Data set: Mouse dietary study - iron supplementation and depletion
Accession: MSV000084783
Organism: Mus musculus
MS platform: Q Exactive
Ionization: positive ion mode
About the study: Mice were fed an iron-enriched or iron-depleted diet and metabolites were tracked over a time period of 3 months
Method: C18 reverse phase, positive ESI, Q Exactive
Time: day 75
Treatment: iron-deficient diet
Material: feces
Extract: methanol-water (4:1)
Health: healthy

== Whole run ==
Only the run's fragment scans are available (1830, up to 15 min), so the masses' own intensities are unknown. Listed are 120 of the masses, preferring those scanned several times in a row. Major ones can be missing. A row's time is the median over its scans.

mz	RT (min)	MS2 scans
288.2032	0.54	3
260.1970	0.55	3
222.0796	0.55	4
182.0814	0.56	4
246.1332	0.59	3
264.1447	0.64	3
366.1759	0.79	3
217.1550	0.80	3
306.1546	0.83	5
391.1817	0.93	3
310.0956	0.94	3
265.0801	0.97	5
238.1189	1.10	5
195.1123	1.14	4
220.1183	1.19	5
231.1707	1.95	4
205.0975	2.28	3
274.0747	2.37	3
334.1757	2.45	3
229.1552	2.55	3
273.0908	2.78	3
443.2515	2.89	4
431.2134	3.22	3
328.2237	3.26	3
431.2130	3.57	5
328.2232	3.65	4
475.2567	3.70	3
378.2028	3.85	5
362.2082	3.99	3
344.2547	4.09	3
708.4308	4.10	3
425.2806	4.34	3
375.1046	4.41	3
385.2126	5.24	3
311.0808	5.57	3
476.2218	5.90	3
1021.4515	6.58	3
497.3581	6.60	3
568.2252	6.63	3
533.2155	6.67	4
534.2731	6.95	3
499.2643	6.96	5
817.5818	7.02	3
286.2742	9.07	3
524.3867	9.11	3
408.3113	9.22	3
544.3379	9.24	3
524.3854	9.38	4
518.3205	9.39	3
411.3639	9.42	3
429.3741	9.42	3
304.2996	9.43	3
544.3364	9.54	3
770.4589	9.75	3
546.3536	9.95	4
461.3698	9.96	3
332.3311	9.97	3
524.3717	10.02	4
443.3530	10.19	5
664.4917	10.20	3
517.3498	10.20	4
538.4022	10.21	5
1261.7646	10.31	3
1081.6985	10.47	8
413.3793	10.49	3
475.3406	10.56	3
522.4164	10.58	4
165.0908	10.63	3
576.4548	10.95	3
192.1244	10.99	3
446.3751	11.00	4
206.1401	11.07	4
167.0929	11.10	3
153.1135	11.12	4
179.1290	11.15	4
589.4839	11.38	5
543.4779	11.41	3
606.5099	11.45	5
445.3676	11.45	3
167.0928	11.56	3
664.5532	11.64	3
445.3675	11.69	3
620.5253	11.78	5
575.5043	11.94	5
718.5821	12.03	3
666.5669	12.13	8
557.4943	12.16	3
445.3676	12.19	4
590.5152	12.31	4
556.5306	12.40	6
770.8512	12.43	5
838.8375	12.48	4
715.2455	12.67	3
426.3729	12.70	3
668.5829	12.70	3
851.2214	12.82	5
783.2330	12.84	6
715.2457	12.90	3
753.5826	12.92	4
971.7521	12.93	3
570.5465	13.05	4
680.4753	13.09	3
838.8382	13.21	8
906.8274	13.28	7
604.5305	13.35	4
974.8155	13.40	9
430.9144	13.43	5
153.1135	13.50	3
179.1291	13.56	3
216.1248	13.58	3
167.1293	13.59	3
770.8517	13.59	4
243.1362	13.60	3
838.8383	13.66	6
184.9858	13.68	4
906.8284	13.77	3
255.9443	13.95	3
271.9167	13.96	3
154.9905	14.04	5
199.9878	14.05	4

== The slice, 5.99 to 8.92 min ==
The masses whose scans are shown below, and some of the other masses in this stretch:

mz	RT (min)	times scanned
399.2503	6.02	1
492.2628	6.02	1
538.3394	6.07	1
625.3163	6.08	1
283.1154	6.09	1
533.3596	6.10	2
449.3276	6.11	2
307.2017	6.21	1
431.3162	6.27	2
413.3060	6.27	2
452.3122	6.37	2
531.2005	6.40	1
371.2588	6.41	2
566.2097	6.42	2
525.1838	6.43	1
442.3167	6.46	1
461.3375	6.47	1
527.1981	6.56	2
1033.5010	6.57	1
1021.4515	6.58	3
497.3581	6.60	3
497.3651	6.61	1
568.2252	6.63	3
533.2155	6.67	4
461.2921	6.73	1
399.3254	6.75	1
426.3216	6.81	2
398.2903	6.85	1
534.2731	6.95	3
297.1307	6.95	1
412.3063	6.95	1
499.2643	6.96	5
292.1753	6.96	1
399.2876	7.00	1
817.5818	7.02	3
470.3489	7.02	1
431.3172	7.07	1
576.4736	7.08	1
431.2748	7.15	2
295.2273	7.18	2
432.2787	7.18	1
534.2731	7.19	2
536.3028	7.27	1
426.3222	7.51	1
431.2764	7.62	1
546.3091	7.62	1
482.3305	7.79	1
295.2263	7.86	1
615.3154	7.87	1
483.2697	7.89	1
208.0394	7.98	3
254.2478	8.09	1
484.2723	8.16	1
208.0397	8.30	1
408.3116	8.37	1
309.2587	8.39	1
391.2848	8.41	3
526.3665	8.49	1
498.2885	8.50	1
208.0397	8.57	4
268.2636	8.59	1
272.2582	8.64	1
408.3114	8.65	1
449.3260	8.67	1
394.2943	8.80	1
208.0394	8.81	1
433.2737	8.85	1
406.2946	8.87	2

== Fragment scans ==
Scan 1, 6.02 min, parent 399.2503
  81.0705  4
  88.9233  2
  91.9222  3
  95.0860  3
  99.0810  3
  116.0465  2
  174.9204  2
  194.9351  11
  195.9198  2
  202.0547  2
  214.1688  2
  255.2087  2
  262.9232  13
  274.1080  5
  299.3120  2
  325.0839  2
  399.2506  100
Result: Composition C23H36NaO4+; not identified further. This ion alone may not settle the call.

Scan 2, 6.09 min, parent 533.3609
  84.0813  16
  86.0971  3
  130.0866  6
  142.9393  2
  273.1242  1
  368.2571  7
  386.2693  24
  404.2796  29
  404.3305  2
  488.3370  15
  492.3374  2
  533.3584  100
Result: Ion formula probably C30H49N2O6+. Estimated probability 0.72.
Annotated peaks:
- 533.3584 = precursor
- 488.3370 = C29H46NO5+ (CH3NO lost)
- 404.3305 = C29H42N+
- 404.2796 = C24H38NO4+
- 386.2693 = C24H36NO3+
- 368.2571 = C21H36O5+•
- 273.1242 = C15H17N2O3+
- 130.0866 = C6H12NO2+
- 86.0971 = C5H12N+
- 84.0813 = C5H10N+

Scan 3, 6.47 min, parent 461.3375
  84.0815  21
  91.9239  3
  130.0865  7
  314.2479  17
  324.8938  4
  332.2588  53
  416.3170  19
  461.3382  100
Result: Mass differences fit CH3NO to 416.3170. Tentative formulas, best first: C27H45N2O4+, score 0.88. The first would be C27H44N2O4 as [M+H]+. If C27H45N2O4+: assigned product ions: 416.3170 C26H42NO3+, 332.2588 C21H34NO2+, 314.2479 C21H32NO+, 130.0865 C6H12NO2+, 84.0815 C5H10N+. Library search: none.

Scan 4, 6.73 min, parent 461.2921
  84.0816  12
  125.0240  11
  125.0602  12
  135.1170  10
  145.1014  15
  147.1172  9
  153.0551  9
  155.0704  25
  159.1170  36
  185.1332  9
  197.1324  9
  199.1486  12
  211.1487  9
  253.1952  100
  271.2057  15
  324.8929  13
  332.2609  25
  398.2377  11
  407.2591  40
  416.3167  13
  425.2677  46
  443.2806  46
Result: By mass alone: 159.1170 C12H15+, 155.0704 C8H11O3+, 153.0551 C8H9O3+, 147.1172 C11H15+, 145.1014 C11H13+, 135.1170 C10H15+, 125.0602 C7H9O2+, 125.0240 C6H5O3+, 84.0816 C5H10N+. No formula scored well. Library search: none.

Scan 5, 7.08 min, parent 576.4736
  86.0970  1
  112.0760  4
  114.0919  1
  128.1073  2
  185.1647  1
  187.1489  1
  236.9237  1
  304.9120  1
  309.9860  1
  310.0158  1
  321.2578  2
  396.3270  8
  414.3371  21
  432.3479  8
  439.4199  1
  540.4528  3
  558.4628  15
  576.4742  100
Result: Likely formula C34H61N3O4 ([M+H]+, ion C34H62N3O4+). Estimated probability 0.79. Likely class: Steroids and steroid derivatives.
Annotated peaks:
- 576.4742 = precursor
- 558.4628 = C34H60N3O3+ (H2O lost)
- 540.4528 = C34H58N3O2+ (2 H2O lost)
- 432.3479 = C27H46NO3+
- 414.3371 = C27H44NO2+
- 187.1489 = C14H19+
- 185.1647 = C10H21N2O+
- 128.1073 = C7H14NO+
- 114.0919 = C6H12NO+
- 112.0760 = C6H10NO+
- 86.0970 = C5H12N+

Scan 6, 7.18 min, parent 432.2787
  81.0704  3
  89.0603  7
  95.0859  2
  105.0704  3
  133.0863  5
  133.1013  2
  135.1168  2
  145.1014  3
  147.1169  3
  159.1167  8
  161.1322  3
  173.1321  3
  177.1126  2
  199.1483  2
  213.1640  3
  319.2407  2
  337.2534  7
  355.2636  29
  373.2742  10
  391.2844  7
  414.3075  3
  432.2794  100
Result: By mass alone: 161.1322 C12H17+, 159.1167 C12H15+, 147.1169 C11H15+, 145.1014 C11H13+, 135.1168 C10H15+, 133.1013 C10H13+, 133.0863 C6H13O3+, 105.0704 C8H9+, 95.0859 C7H11+, 89.0603 C4H9O2+, 81.0704 C6H9+. No formula scored well. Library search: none.

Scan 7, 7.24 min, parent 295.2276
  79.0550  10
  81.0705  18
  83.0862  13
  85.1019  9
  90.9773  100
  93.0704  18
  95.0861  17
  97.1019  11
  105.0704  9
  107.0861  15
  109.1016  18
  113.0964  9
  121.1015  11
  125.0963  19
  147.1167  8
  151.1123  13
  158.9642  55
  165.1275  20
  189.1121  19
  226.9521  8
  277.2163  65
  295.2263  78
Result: Likely formula C18H30O3 ([M+H]+, ion C18H31O3+). Estimated probability 0.75.
Annotated peaks:
- 295.2263 = precursor
- 277.2163 = C18H29O2+ (H2O lost)
- 165.1275 = C11H17O+
- 151.1123 = C10H15O+
- 147.1167 = C11H15+
- 125.0963 = C8H13O+
- 121.1015 = C9H13+
- 113.0964 = C7H13O+
- 109.1016 = C8H13+
- 107.0861 = C8H11+
- 105.0704 = C8H9+
- 97.1019 = C7H13+
- 95.0861 = C7H11+
- 93.0704 = C7H9+
- 85.1019 = C6H13+
- 83.0862 = C6H11+
- 81.0705 = C6H9+
- 79.0550 = C6H7+

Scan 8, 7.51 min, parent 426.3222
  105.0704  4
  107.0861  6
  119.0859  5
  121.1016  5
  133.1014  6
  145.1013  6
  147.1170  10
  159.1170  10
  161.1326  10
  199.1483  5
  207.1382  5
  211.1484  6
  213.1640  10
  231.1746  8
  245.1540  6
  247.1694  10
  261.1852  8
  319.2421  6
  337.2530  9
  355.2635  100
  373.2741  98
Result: [M+NH4]+ of C24H40O5, probably Muricholic acid, CC(CCC(=O)O)C1CCC2C3C(O)C(O)C4CC(O)CCC4(C)C3CCC12C. Estimated probability 0.71. Likely class: Steroids and steroid derivatives.
Structure candidates for C24H40O5 [M+NH4]+, most likely first:
- Muricholic acid, CC(CCC(=O)O)C1CCC2C3C(O)C(O)C4CC(O)CCC4(C)C3CCC12C: 71%
- CC(CCC(=O)O)C1CCC2C3C(O)CC4CC(O)CCC4(C)C3C(O)CC12C: 5%
- something else: 24%
Annotated peaks:
- 373.2741 = C24H37O3+ (2 H2O + NH3 lost)
- 355.2635 = C24H35O2+
- 337.2530 = C24H33O+
- 231.1746 = C16H23O+
- 213.1640 = C16H21+
- 211.1484 = C16H19+
- 207.1382 = C13H19O2+
- 199.1483 = C15H19+
- 161.1326 = C12H17+
- 159.1170 = C12H15+
- 147.1170 = C11H15+
- 145.1013 = C11H13+
- 133.1014 = C10H13+
- 121.1016 = C9H13+
- 119.0859 = C9H11+
- 107.0861 = C8H11+
- 105.0704 = C8H9+

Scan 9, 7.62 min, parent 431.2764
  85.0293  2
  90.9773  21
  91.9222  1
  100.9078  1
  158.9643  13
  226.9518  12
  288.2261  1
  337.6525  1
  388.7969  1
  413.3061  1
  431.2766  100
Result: Ion formula probably C24H40NaO5+. This ion alone may not settle the call.

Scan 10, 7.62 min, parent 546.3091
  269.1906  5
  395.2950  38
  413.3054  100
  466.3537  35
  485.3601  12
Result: Ion formula probably C27H48NO8S+.

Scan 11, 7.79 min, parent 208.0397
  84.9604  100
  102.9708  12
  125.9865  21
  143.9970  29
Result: Reads as calcium adduct ion (CaC7H10N3O2+). Estimated probability 0.80.

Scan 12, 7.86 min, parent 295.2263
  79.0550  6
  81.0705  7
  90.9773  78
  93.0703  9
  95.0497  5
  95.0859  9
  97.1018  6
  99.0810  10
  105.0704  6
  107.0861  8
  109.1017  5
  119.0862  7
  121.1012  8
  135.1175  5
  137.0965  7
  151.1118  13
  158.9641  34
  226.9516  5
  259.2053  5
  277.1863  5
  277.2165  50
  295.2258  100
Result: Composition C18H31O3+; not identified further.

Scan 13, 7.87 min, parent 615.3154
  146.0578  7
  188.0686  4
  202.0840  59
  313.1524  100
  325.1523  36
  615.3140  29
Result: [M+Na]+ of C33H44N4O6, probably Urobilinogen, CCC1=C(C)C(Cc2[nH]c(Cc3[nH]c(CC4NC(=O)C(C)=C4CC)c(C)c3CCC(=O)O)c(CCC(=O)O)c2C)NC1=O. Estimated probability 0.74. Likely class: Tetrapyrroles and derivatives.
Structure candidates for C33H44N4O6 [M+Na]+, most likely first:
- Urobilinogen, CCC1=C(C)C(Cc2[nH]c(Cc3[nH]c(CC4NC(=O)C(C)=C4CC)c(C)c3CCC(=O)O)c(CCC(=O)O)c2C)NC1=O: 74%
- CCC1=C(C)C(Cc2[nH]c(Cc3[nH]c(CC4NC(=O)C(CC)=C4C)c(C)c3CCC(=O)O)c(CCC(=O)O)c2C)NC1=O: 8%
- something else: 18%
Annotated peaks:
- 615.3140 = precursor
- 202.0840 = C10H13NNaO2+
- 188.0686 = C9H11NNaO2+
- 146.0578 = C7H9NNaO+

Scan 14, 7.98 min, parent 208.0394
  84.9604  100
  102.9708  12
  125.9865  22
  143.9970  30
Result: Reads as calcium adduct ion (CaC7H10N3O2+). Estimated probability 0.80.

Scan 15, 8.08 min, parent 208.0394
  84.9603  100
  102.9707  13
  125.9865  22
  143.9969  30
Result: Reads as calcium adduct ion (CaC7H10N3O2+). Estimated probability 0.80.

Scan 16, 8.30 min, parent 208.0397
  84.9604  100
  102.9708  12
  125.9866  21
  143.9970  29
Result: Reads as calcium adduct ion (CaC7H10N3O2+). Estimated probability 0.80.

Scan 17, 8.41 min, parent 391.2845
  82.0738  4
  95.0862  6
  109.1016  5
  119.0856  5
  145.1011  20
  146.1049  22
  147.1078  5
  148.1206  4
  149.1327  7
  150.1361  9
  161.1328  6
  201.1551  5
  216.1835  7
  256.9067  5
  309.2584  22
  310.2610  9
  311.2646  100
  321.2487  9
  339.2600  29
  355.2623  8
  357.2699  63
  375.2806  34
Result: Composition C24H39O4+; not identified further. This scan alone may not settle the call. Some main peaks are unassigned, so the spectrum may be mixed.

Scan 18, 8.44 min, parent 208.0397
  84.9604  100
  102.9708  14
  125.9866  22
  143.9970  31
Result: Reads as calcium adduct ion (CaC7H10N3O2+). Estimated probability 0.80.

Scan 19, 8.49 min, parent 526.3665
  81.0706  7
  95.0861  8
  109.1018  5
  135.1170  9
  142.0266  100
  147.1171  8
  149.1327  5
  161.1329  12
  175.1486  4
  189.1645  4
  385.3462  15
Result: By mass alone: 161.1329 C12H17+, 149.1327 C11H17+, 147.1171 C11H15+, 135.1170 C10H15+, 109.1018 C8H13+, 95.0861 C7H11+, 81.0706 C6H9+. Tentative formulas, best first: C29H53NO5P+, score 0.23. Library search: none.

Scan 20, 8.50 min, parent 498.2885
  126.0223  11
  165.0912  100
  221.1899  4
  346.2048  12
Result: Likely formula C26H43NO6S ([M+H]+, ion C26H44NO6S+). Estimated probability 0.85. Likely class: Prenol lipids.
Structure candidates for C26H43NO6S [M+H]+, most likely first:
- Cc1c(C)c2c(c(C)c1O)CCC(C)(CCCC(C)CCCC(C)C(=O)NCCS(=O)(=O)O)O2 (in silico): 16%
- something else: 84%
Annotated peaks:
- 346.2048 = C17H32NO4S+
- 221.1899 = C15H25O+
- 165.0912 = C10H13O2+
- 126.0223 = C2H8NO3S+

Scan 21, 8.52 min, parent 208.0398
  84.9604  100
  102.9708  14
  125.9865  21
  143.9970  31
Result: Reads as calcium adduct ion (CaC7H10N3O2+). Estimated probability 0.80.

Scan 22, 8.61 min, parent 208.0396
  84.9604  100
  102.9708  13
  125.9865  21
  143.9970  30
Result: Reads as calcium adduct ion (CaC7H10N3O2+). Estimated probability 0.80.

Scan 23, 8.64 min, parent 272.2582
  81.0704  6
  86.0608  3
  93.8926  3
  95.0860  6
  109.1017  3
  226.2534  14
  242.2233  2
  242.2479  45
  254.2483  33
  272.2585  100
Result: Tentatively 3-dehydrohexadecasphinganine, CCCCCCCCCCCCCC(=O)C(N)CO or a related isomer (C16H33NO2, [M+H]+). Estimated probability 0.55.
Annotated peaks:
- 272.2585 = precursor
- 254.2483 = C16H32NO+ (H2O lost)
- 242.2479 = C15H32NO+ (CH2O lost)
- 226.2534 = C15H32N+ (CH2O2 lost)
- 109.1017 = C8H13+
- 95.0860 = C7H11+
- 86.0608 = C4H8NO+
- 81.0704 = C6H9+

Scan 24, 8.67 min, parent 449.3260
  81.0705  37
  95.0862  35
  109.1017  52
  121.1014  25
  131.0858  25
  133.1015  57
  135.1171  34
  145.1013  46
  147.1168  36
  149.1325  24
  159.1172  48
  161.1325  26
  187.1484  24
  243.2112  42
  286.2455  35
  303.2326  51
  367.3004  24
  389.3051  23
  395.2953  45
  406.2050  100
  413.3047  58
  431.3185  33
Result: Ion formula probably C27H45O5+. Estimated probability 0.89.
Structure candidates for C27H44O5 [M+H]+, most likely first:
- 2-Deoxyecdysone, CC(C(O)CCC(C)(C)O)C1CCC2(O)C3=CC(=O)C4CC(O)CCC4(C)C3CCC12C: 15%
- something else: 85%
Annotated peaks:
- 413.3047 = C27H41O3+ (2 H2O lost)
- 395.2953 = C27H39O2+ (3 H2O lost)
- 389.3051 = C25H41O3+ (C2H4O2 lost)
- 367.3004 = C26H39O+
- 303.2326 = C20H31O2+
- 243.2112 = C18H27+
- 187.1484 = C14H19+
- 161.1325 = C12H17+
- 159.1172 = C12H15+
- 149.1325 = C11H17+
- 147.1168 = C11H15+
- 145.1013 = C11H13+
- 135.1171 = C10H15+
- 133.1015 = C10H13+
- 131.0858 = C10H11+
- 121.1014 = C9H13+
- 109.1017 = C8H13+
- 95.0862 = C7H11+
- 81.0705 = C6H9+

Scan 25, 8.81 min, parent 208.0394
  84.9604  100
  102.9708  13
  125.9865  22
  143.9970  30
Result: Reads as calcium adduct ion (CaC7H10N3O2+). Estimated probability 0.80.

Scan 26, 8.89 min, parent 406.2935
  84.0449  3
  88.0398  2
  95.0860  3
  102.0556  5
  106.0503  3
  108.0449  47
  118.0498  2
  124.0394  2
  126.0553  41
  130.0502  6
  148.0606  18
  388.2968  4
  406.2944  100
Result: Likely formula C24H39NO4 ([M+H]+, ion C24H40NO4+). Estimated probability 0.84.
Annotated peaks:
- 406.2944 = precursor
- 148.0606 = C5H10NO4+
- 130.0502 = C5H8NO3+
- 126.0553 = C6H8NO2+
- 124.0394 = C6H6NO2+
- 118.0498 = C4H8NO3+
- 108.0449 = C6H6NO+
- 106.0503 = C3H8NO3+
- 102.0556 = C4H8NO2+
- 95.0860 = C7H11+
- 88.0398 = C3H6NO2+
- 84.0449 = C4H6NO+

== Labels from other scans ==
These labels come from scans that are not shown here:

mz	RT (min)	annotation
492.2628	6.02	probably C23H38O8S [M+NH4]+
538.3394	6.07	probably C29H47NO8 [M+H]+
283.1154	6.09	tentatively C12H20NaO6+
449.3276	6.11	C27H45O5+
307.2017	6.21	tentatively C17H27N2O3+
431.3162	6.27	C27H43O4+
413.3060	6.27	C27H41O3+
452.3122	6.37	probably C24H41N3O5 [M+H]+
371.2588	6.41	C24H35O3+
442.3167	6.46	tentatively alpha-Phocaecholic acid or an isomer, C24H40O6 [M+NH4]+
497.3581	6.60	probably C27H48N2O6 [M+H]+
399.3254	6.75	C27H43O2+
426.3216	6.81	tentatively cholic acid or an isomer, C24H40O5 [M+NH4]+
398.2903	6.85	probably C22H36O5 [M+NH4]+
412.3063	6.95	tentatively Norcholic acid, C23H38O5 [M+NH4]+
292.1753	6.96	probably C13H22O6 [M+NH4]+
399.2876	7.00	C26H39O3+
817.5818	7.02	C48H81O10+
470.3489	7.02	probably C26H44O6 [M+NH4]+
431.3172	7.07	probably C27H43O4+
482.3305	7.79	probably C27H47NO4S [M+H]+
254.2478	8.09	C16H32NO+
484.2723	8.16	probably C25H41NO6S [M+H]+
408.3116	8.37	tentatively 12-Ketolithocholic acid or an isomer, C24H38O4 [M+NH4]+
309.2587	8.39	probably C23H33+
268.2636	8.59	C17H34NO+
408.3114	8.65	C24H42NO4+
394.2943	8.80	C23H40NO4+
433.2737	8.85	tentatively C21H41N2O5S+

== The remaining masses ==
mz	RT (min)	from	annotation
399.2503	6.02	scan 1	probably C23H36NaO4+
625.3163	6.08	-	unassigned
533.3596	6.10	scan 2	tentatively C30H49N2O6+
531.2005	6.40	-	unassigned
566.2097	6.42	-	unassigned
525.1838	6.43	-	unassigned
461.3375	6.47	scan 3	unassigned
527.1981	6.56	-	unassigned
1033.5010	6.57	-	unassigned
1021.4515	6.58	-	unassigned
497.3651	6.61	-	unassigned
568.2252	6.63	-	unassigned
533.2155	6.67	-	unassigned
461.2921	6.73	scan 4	unassigned
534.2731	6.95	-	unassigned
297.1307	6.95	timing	probably [M+Na]+ of the molecule that gives 292.1753 (C13H22O6)
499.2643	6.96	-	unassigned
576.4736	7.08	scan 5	probably C34H61N3O4 [M+H]+
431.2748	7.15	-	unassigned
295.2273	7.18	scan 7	probably C18H30O3 [M+H]+
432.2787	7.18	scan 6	unassigned
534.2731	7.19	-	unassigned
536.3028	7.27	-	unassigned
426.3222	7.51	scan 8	likely Muricholic acid, C24H40O5 [M+NH4]+
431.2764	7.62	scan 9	tentatively C24H40NaO5+
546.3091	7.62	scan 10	tentatively C27H48NO8S+
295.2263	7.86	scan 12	probably C18H31O3+
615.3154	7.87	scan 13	likely Urobilinogen, C33H44N4O6 [M+Na]+
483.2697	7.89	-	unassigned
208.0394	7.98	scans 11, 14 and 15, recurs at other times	probably a calcium adduct ion (perhaps background, or a peak's tail)
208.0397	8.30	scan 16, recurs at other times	probably a calcium adduct ion (perhaps background, or a peak's tail)
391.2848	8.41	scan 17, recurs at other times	probably C24H39O4+ (the spectrum may be mixed) (perhaps background, or a peak's tail)
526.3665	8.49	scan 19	unassigned
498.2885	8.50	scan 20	probably C26H43NO6S [M+H]+
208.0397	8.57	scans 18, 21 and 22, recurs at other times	probably a calcium adduct ion (perhaps background, or a peak's tail)
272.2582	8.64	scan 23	tentatively 3-dehydrohexadecasphinganine or an isomer, C16H33NO2 [M+H]+
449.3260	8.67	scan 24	tentatively C27H45O5+
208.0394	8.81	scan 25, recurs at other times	probably a calcium adduct ion (perhaps background, or a peak's tail)
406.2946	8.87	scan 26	probably C24H39NO4 [M+H]+

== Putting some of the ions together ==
- At 6.96 min, 2 masses probably come from one molecule, C13H22O6: 292.1753 [M+NH4]+ and 297.1307 [M+Na]+.